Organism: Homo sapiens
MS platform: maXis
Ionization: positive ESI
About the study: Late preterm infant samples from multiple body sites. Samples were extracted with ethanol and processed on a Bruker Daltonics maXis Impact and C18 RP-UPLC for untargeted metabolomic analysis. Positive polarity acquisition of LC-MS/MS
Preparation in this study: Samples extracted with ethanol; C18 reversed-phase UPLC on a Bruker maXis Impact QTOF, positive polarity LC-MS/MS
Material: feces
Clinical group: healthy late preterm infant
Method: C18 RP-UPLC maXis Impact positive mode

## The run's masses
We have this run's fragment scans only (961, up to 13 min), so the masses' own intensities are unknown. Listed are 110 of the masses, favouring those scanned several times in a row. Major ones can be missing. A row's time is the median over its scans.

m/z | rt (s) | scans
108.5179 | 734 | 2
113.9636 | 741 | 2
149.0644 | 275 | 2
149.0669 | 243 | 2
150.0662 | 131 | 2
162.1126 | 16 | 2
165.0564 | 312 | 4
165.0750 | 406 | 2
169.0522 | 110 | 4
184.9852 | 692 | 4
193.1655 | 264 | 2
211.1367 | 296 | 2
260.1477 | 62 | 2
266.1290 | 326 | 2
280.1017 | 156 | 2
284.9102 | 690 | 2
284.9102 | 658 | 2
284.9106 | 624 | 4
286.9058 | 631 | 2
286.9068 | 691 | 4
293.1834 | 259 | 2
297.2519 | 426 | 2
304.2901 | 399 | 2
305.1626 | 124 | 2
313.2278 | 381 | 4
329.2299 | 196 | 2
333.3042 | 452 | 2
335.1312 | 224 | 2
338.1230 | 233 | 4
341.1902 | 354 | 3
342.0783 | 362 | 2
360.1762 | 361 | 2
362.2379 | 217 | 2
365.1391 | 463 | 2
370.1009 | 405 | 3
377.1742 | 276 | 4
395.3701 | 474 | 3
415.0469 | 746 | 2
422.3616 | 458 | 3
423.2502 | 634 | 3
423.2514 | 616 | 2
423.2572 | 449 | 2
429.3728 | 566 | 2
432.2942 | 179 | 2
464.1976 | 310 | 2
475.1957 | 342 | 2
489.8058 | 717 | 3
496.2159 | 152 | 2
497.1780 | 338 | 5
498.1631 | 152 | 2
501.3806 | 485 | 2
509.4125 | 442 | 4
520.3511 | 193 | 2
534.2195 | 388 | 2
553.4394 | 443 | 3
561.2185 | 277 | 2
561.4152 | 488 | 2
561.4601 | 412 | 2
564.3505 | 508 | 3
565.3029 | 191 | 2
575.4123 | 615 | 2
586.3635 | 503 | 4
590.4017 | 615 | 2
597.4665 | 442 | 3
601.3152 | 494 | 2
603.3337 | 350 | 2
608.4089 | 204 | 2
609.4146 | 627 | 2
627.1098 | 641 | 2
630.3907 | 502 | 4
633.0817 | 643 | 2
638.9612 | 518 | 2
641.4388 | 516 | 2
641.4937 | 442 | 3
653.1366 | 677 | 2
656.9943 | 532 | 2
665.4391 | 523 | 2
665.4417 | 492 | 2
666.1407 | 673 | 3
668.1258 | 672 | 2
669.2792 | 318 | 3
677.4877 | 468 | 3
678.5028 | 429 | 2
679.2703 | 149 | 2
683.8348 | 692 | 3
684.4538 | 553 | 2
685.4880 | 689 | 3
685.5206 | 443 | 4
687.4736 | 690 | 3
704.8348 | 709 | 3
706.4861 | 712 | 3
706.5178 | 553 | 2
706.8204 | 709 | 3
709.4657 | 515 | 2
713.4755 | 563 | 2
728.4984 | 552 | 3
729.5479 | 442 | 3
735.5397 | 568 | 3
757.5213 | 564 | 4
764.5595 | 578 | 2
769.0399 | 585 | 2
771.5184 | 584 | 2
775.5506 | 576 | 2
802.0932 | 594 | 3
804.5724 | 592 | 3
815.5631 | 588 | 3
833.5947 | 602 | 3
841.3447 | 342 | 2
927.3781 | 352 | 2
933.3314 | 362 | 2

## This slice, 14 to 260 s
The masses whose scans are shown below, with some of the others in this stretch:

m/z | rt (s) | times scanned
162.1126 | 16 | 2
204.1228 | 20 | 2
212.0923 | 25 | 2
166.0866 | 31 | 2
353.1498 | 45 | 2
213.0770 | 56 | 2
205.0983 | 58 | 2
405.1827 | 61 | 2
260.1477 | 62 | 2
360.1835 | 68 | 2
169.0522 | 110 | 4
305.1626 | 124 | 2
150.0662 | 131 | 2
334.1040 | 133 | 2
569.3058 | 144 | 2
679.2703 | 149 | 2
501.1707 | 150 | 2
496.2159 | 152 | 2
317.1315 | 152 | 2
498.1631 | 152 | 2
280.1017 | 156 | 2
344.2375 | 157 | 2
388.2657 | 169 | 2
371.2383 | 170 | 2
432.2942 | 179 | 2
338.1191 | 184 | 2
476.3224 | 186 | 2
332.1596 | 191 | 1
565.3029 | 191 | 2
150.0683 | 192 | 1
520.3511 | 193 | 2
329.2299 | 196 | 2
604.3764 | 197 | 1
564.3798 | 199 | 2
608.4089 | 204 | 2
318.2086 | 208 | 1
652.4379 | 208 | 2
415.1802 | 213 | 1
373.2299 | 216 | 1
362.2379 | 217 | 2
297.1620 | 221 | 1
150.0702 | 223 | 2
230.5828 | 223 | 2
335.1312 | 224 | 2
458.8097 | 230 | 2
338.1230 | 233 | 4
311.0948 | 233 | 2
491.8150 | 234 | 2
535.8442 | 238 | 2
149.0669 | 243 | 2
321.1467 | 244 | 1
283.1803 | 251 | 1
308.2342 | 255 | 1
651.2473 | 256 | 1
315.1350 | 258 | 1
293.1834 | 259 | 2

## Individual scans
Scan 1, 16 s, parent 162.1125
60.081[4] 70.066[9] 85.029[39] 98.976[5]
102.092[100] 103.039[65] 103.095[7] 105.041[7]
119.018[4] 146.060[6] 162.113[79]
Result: Ion formula C7H16NO3+; adduct and structure open. (p = 1.00).
Peak formulas, by exact mass:
  70.066 = C4H8N+ (loss of C3H8O3)
  85.029 = C4H5O2+
  102.092 = C5H12NO+ (loss of C2H4O2)
  103.039 = C4H7O3+ (loss of C3H9N)
  162.113 = C7H16NO3+ precursor

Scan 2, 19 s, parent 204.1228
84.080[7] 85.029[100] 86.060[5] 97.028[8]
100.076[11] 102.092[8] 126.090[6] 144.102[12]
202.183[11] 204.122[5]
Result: Ion formula C9H18NO4+; adduct and structure open. (p = 1.00).
Peak formulas, by exact mass:
  84.080 = C5H10N+ (loss of C4H8O4)
  85.029 = C4H5O2+ (loss of C5H13NO2)
  86.060 = C4H8NO+ (loss of C5H10O3)
  97.028 = C5H5O2+
  100.076 = C5H10NO+ (loss of C4H8O3)
  102.092 = C5H12NO+ (loss of C4H6O3)
  126.090 = C7H12NO+ (loss of C2H6O3)
  144.102 = C7H14NO2+ (loss of C2H4O2)
  204.122 = C9H18NO4+ precursor

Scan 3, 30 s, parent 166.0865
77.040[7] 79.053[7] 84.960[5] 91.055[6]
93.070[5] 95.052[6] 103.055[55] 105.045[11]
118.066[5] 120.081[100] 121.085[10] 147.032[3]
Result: Neutral formula C9H11NO2 ([M+H]+); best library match Phenylalanine, SMILES NC(Cc1ccccc1)C(=O)O.
Peak formulas, by exact mass:
  79.053 = C6H7+ (piece *c1ccccc1)
  91.055 = C7H7+ benzyl/tropylium
  93.070 = C7H9+ (piece *Cc1ccccc1)
  103.055 = C8H7+ (loss of CH5NO2)
  118.066 = C8H8N+ (loss of CH4O2)
  120.081 = C8H10N+ phenylalanine immonium

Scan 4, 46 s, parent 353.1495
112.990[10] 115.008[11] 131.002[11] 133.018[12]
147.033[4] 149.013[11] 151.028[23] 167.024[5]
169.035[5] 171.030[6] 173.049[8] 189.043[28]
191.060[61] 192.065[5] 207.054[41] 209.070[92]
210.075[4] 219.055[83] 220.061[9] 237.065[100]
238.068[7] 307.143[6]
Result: Formula candidates: C12H25N4O6S+ 0.12. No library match.

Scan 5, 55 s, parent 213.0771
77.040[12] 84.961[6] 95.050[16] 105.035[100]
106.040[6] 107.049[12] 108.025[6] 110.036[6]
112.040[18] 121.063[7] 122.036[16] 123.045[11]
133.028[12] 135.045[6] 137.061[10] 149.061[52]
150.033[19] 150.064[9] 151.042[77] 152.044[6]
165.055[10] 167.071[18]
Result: Ion C10H13O5+, likely [M+H]+ of C10H12O5; structure open. (p = 0.91).
Peak formulas, by exact mass:
  77.040 = C6H5+ (loss of C4H8O5)
  95.050 = C6H7O+ (loss of C4H6O4)
  105.035 = C7H5O+ (loss of C3H8O4)
  107.049 = C7H7O+ (loss of C3H6O4)
  121.063 = C8H9O+ (loss of C2H4O4)
  123.045 = C7H7O2+ (loss of C3H6O3)
  133.028 = C8H5O2+
  135.045 = C8H7O2+ (loss of C2H6O3)
  137.061 = C8H9O2+ (loss of C2H4O3)
  149.061 = C9H9O2+ (loss of CH2O2 + H2O)
  165.055 = C9H9O3+ (loss of CH4O2)
  167.071 = C9H11O3+ (loss of CH2O2)

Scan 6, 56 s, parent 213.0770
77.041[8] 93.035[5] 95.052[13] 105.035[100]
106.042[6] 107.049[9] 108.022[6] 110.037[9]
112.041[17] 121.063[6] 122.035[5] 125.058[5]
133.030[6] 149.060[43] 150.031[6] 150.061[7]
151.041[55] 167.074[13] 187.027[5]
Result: Ion C10H13O5+, likely [M+H]+ of C10H12O5; structure open. (p = 0.91).
Peak formulas, by exact mass:
  93.035 = C6H5O+ (loss of C4H8O4)
  105.035 = C7H5O+ (loss of C3H8O4)
  107.049 = C7H7O+ (loss of C3H6O4)
  133.030 = C8H5O2+
  149.060 = C9H9O2+ (loss of CH2O2 + H2O)

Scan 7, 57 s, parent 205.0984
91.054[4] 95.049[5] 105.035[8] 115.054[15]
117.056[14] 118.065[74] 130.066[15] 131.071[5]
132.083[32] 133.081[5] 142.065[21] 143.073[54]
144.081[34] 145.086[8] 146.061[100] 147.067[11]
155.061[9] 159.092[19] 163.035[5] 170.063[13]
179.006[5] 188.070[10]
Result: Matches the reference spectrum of Tryptophan. Formula C11H12N2O2, ion [M+H]+, structure C(c1c[nH]c2ccccc12)C(N)C(=O)O. A positional isomer or stereoisomer could give the same spectrum.
Peak formulas, by exact mass:
  91.054 = C7H7+ (loss of C4H6N2O2)
  115.054 = C9H7+ (loss of C2H6N2O2)
  118.065 = C8H8N+ (piece *c1c[nH]c2ccccc12)
  130.066 = C9H8N+ indolylmethyl (quinolinium)
  132.083 = C9H10N+ (piece *Cc1c[nH]c2ccccc12)
  142.065 = C10H8N+ (loss of CH5NO2)
  144.081 = C10H10N+ (loss of CH3NO2)
  146.061 = C9H8NO+ (loss of C2H5NO)
  159.092 = C10H11N2+ tryptophan immonium
  188.070 = C11H10NO2+ (loss of NH3)

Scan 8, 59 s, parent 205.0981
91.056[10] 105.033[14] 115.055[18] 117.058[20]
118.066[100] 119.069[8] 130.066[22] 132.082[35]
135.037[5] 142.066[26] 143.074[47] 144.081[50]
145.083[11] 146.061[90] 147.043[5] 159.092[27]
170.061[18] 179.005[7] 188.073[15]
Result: Putatively Tryptophan (C11H12N2O2, [M+H]+): NC(Cc1c[nH]c2ccccc12)C(=O)O.
Peak formulas, by exact mass:
  91.056 = C7H7+ (loss of C4H6N2O2)
  115.055 = C9H7+ (loss of C2H6N2O2)
  118.066 = C8H8N+ (piece *c1c[nH]c2ccccc12)
  130.066 = C9H8N+ indolylmethyl (quinolinium)
  132.082 = C9H10N+ (piece *Cc1c[nH]c2ccccc12)
  142.066 = C10H8N+ (loss of CH5NO2)
  144.081 = C10H10N+ (loss of CH3NO2)
  146.061 = C9H8NO+ (loss of C2H5NO)
  159.092 = C10H11N2+ tryptophan immonium
  170.061 = C11H8NO+ (loss of H2O + NH3)
  188.073 = C11H10NO2+ (loss of NH3)

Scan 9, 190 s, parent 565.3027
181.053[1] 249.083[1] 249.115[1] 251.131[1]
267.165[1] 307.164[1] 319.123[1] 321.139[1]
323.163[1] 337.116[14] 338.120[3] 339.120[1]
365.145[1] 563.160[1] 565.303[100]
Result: Ion formula probably C26H41N6O8+. A better scan would help confirm this. (p = 0.59).
Peak formulas, by exact mass:
  249.083 = C7H13N4O6+
  267.165 = C9H23N4O5+
  319.123 = C11H19N4O7+
  321.139 = C11H21N4O7+
  337.116 = C14H17N4O6+
  565.303 = C26H41N6O8+ precursor

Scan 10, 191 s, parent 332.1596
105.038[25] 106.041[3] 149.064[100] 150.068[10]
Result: Ion formula probably C19H23O5+. What was isolated is the M+1 isotope of that ion.

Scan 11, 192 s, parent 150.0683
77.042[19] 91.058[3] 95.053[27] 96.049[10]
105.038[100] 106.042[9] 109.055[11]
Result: Ion formula probably C7H8N3O+. A better scan would help confirm this. Some main peaks are unassigned, so the spectrum may be mixed.

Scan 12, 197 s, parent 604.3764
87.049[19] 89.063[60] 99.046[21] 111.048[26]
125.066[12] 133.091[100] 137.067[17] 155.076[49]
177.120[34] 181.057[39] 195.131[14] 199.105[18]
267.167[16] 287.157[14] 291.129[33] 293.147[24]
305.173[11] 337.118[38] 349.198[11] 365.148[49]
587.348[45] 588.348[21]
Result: Mass differences fit NH3 to 587.348. By mass alone: 99.046 C5H7O2+. Formula: undetermined. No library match.

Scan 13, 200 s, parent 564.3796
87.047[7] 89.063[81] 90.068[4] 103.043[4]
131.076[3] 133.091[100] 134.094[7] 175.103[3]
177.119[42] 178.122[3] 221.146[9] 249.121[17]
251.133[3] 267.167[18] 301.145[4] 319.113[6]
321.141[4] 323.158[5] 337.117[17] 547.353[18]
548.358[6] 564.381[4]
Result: Ion formula probably C28H54NO10+. This spectrum alone may not be enough to confirm it. Some main peaks are unassigned, so the spectrum may be mixed.

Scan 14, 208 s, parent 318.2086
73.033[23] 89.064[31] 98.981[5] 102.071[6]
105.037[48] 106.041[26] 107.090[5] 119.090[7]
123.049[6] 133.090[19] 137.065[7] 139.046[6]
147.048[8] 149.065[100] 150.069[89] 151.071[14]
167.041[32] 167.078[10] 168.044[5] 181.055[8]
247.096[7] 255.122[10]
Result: Ion formula C19H28NO3+; adduct and structure open. Some main peaks are unassigned, so the spectrum may be mixed.

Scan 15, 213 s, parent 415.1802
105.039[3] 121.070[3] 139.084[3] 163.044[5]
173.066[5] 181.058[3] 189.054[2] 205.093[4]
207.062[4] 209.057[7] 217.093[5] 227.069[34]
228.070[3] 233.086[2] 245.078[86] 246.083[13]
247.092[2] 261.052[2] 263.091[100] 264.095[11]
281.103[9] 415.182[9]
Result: Formula candidates: C21H27N4O3S+ 0.09. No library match.

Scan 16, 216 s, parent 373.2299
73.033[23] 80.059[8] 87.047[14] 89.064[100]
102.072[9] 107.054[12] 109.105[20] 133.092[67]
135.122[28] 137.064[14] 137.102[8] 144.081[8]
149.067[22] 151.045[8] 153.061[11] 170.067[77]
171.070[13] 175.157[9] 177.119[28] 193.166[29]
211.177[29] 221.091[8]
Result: Mass differences fit C6H10O5 to 211.177, C6H12O6 to 193.166. Formula: undetermined. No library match.

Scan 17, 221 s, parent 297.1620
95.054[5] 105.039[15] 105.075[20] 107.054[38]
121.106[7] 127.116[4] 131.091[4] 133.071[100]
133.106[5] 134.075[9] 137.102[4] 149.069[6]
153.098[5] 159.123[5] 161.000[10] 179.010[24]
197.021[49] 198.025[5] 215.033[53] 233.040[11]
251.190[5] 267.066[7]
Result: Ion formula probably C18H21N2O2+. A better scan would help confirm this. Some main peaks are unassigned, so the spectrum may be mixed.

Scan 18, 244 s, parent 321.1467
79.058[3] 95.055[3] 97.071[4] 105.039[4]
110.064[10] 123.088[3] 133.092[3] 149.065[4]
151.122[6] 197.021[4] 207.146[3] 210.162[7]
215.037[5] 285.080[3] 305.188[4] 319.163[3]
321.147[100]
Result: Ion formula probably C16H26KO4+. Another ion of the same compound would help confirm this.

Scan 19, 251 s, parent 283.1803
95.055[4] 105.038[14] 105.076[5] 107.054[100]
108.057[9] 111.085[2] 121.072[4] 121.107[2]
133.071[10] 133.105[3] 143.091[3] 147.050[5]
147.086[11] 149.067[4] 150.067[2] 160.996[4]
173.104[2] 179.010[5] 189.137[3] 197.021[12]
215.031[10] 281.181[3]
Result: Formula candidates: C10H27N4O3S+ 0.08. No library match.

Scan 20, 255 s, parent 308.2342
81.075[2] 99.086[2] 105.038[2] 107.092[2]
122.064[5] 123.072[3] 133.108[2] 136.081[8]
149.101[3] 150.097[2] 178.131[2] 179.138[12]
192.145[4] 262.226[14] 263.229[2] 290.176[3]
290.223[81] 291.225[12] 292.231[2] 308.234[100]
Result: Mass differences fit H2O to 290.223, CH2O2 to 262.226. Formula candidates: C17H30N3O2+ 0.46. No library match.

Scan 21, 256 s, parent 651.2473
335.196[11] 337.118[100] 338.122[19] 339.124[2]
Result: Ion formula probably C34H36N4NaO8+. (p = 0.64)

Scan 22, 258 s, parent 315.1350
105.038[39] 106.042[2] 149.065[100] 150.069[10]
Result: Ion formula probably C17H19N2O4+. A better scan would help confirm this. Some main peaks are unassigned, so the spectrum may be mixed.

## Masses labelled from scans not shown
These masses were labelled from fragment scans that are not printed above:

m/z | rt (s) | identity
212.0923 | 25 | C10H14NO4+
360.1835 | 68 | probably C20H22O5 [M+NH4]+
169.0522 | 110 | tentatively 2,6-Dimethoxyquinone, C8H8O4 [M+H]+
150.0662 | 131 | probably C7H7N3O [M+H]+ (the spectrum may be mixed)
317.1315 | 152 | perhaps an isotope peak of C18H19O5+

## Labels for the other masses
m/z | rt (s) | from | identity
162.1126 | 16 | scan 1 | C7H16NO3+
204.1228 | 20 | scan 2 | C9H18NO4+
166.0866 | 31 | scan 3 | putatively Phenylalanine, C9H11NO2 [M+H]+
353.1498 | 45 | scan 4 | no label
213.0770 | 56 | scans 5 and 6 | probably C10H12O5 [M+H]+
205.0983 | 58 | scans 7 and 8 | putatively Tryptophan, C11H12N2O2 [M+H]+
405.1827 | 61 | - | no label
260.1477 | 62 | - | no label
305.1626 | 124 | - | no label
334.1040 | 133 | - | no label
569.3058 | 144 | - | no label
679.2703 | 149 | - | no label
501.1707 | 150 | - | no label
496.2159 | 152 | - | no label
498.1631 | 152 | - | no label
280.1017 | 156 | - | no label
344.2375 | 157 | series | likely an ethoxylated polymer, one of a series with steps of C2H4O
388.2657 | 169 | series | likely an ethoxylated polymer, one of a series with steps of C2H4O
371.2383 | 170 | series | likely an ethoxylated polymer, one of a series with steps of C2H4O
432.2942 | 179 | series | likely an ethoxylated polymer, one of a series with steps of C2H4O
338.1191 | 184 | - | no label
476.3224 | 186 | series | likely an ethoxylated polymer, one of a series with steps of C2H4O
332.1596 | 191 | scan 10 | perhaps an isotope peak of C19H23O5+
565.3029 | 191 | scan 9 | tentatively C26H41N6O8+
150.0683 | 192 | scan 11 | tentatively C7H8N3O+ (the spectrum may be mixed)
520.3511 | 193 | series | likely an ethoxylated polymer, one of a series with steps of C2H4O
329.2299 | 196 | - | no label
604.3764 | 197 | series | likely an ethoxylated polymer, one of a series with steps of C2H4O
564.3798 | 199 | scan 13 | tentatively C28H54NO10+ (the spectrum may be mixed), in a PEG-type series, so probably a contaminant
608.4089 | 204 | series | likely an ethoxylated polymer, one of a series with steps of C2H4O
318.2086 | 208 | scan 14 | probably C19H28NO3+ (the spectrum may be mixed)
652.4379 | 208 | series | likely an ethoxylated polymer, one of a series with steps of C2H4O
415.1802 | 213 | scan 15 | no label
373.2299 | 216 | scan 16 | no label
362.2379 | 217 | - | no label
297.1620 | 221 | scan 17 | tentatively C18H21N2O2+ (the spectrum may be mixed)
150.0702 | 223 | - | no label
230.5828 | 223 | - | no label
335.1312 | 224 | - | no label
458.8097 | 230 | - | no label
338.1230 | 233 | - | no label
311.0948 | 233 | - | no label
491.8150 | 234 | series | likely an ethoxylated polymer, one of a series with steps of C2H4O
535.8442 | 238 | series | likely an ethoxylated polymer, one of a series with steps of C2H4O
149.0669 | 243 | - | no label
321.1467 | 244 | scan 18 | tentatively C16H26KO4+
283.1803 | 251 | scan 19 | no label
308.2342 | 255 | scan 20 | no label
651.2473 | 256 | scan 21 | tentatively C34H36N4NaO8+
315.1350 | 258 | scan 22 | tentatively C17H19N2O4+ (the spectrum may be mixed)
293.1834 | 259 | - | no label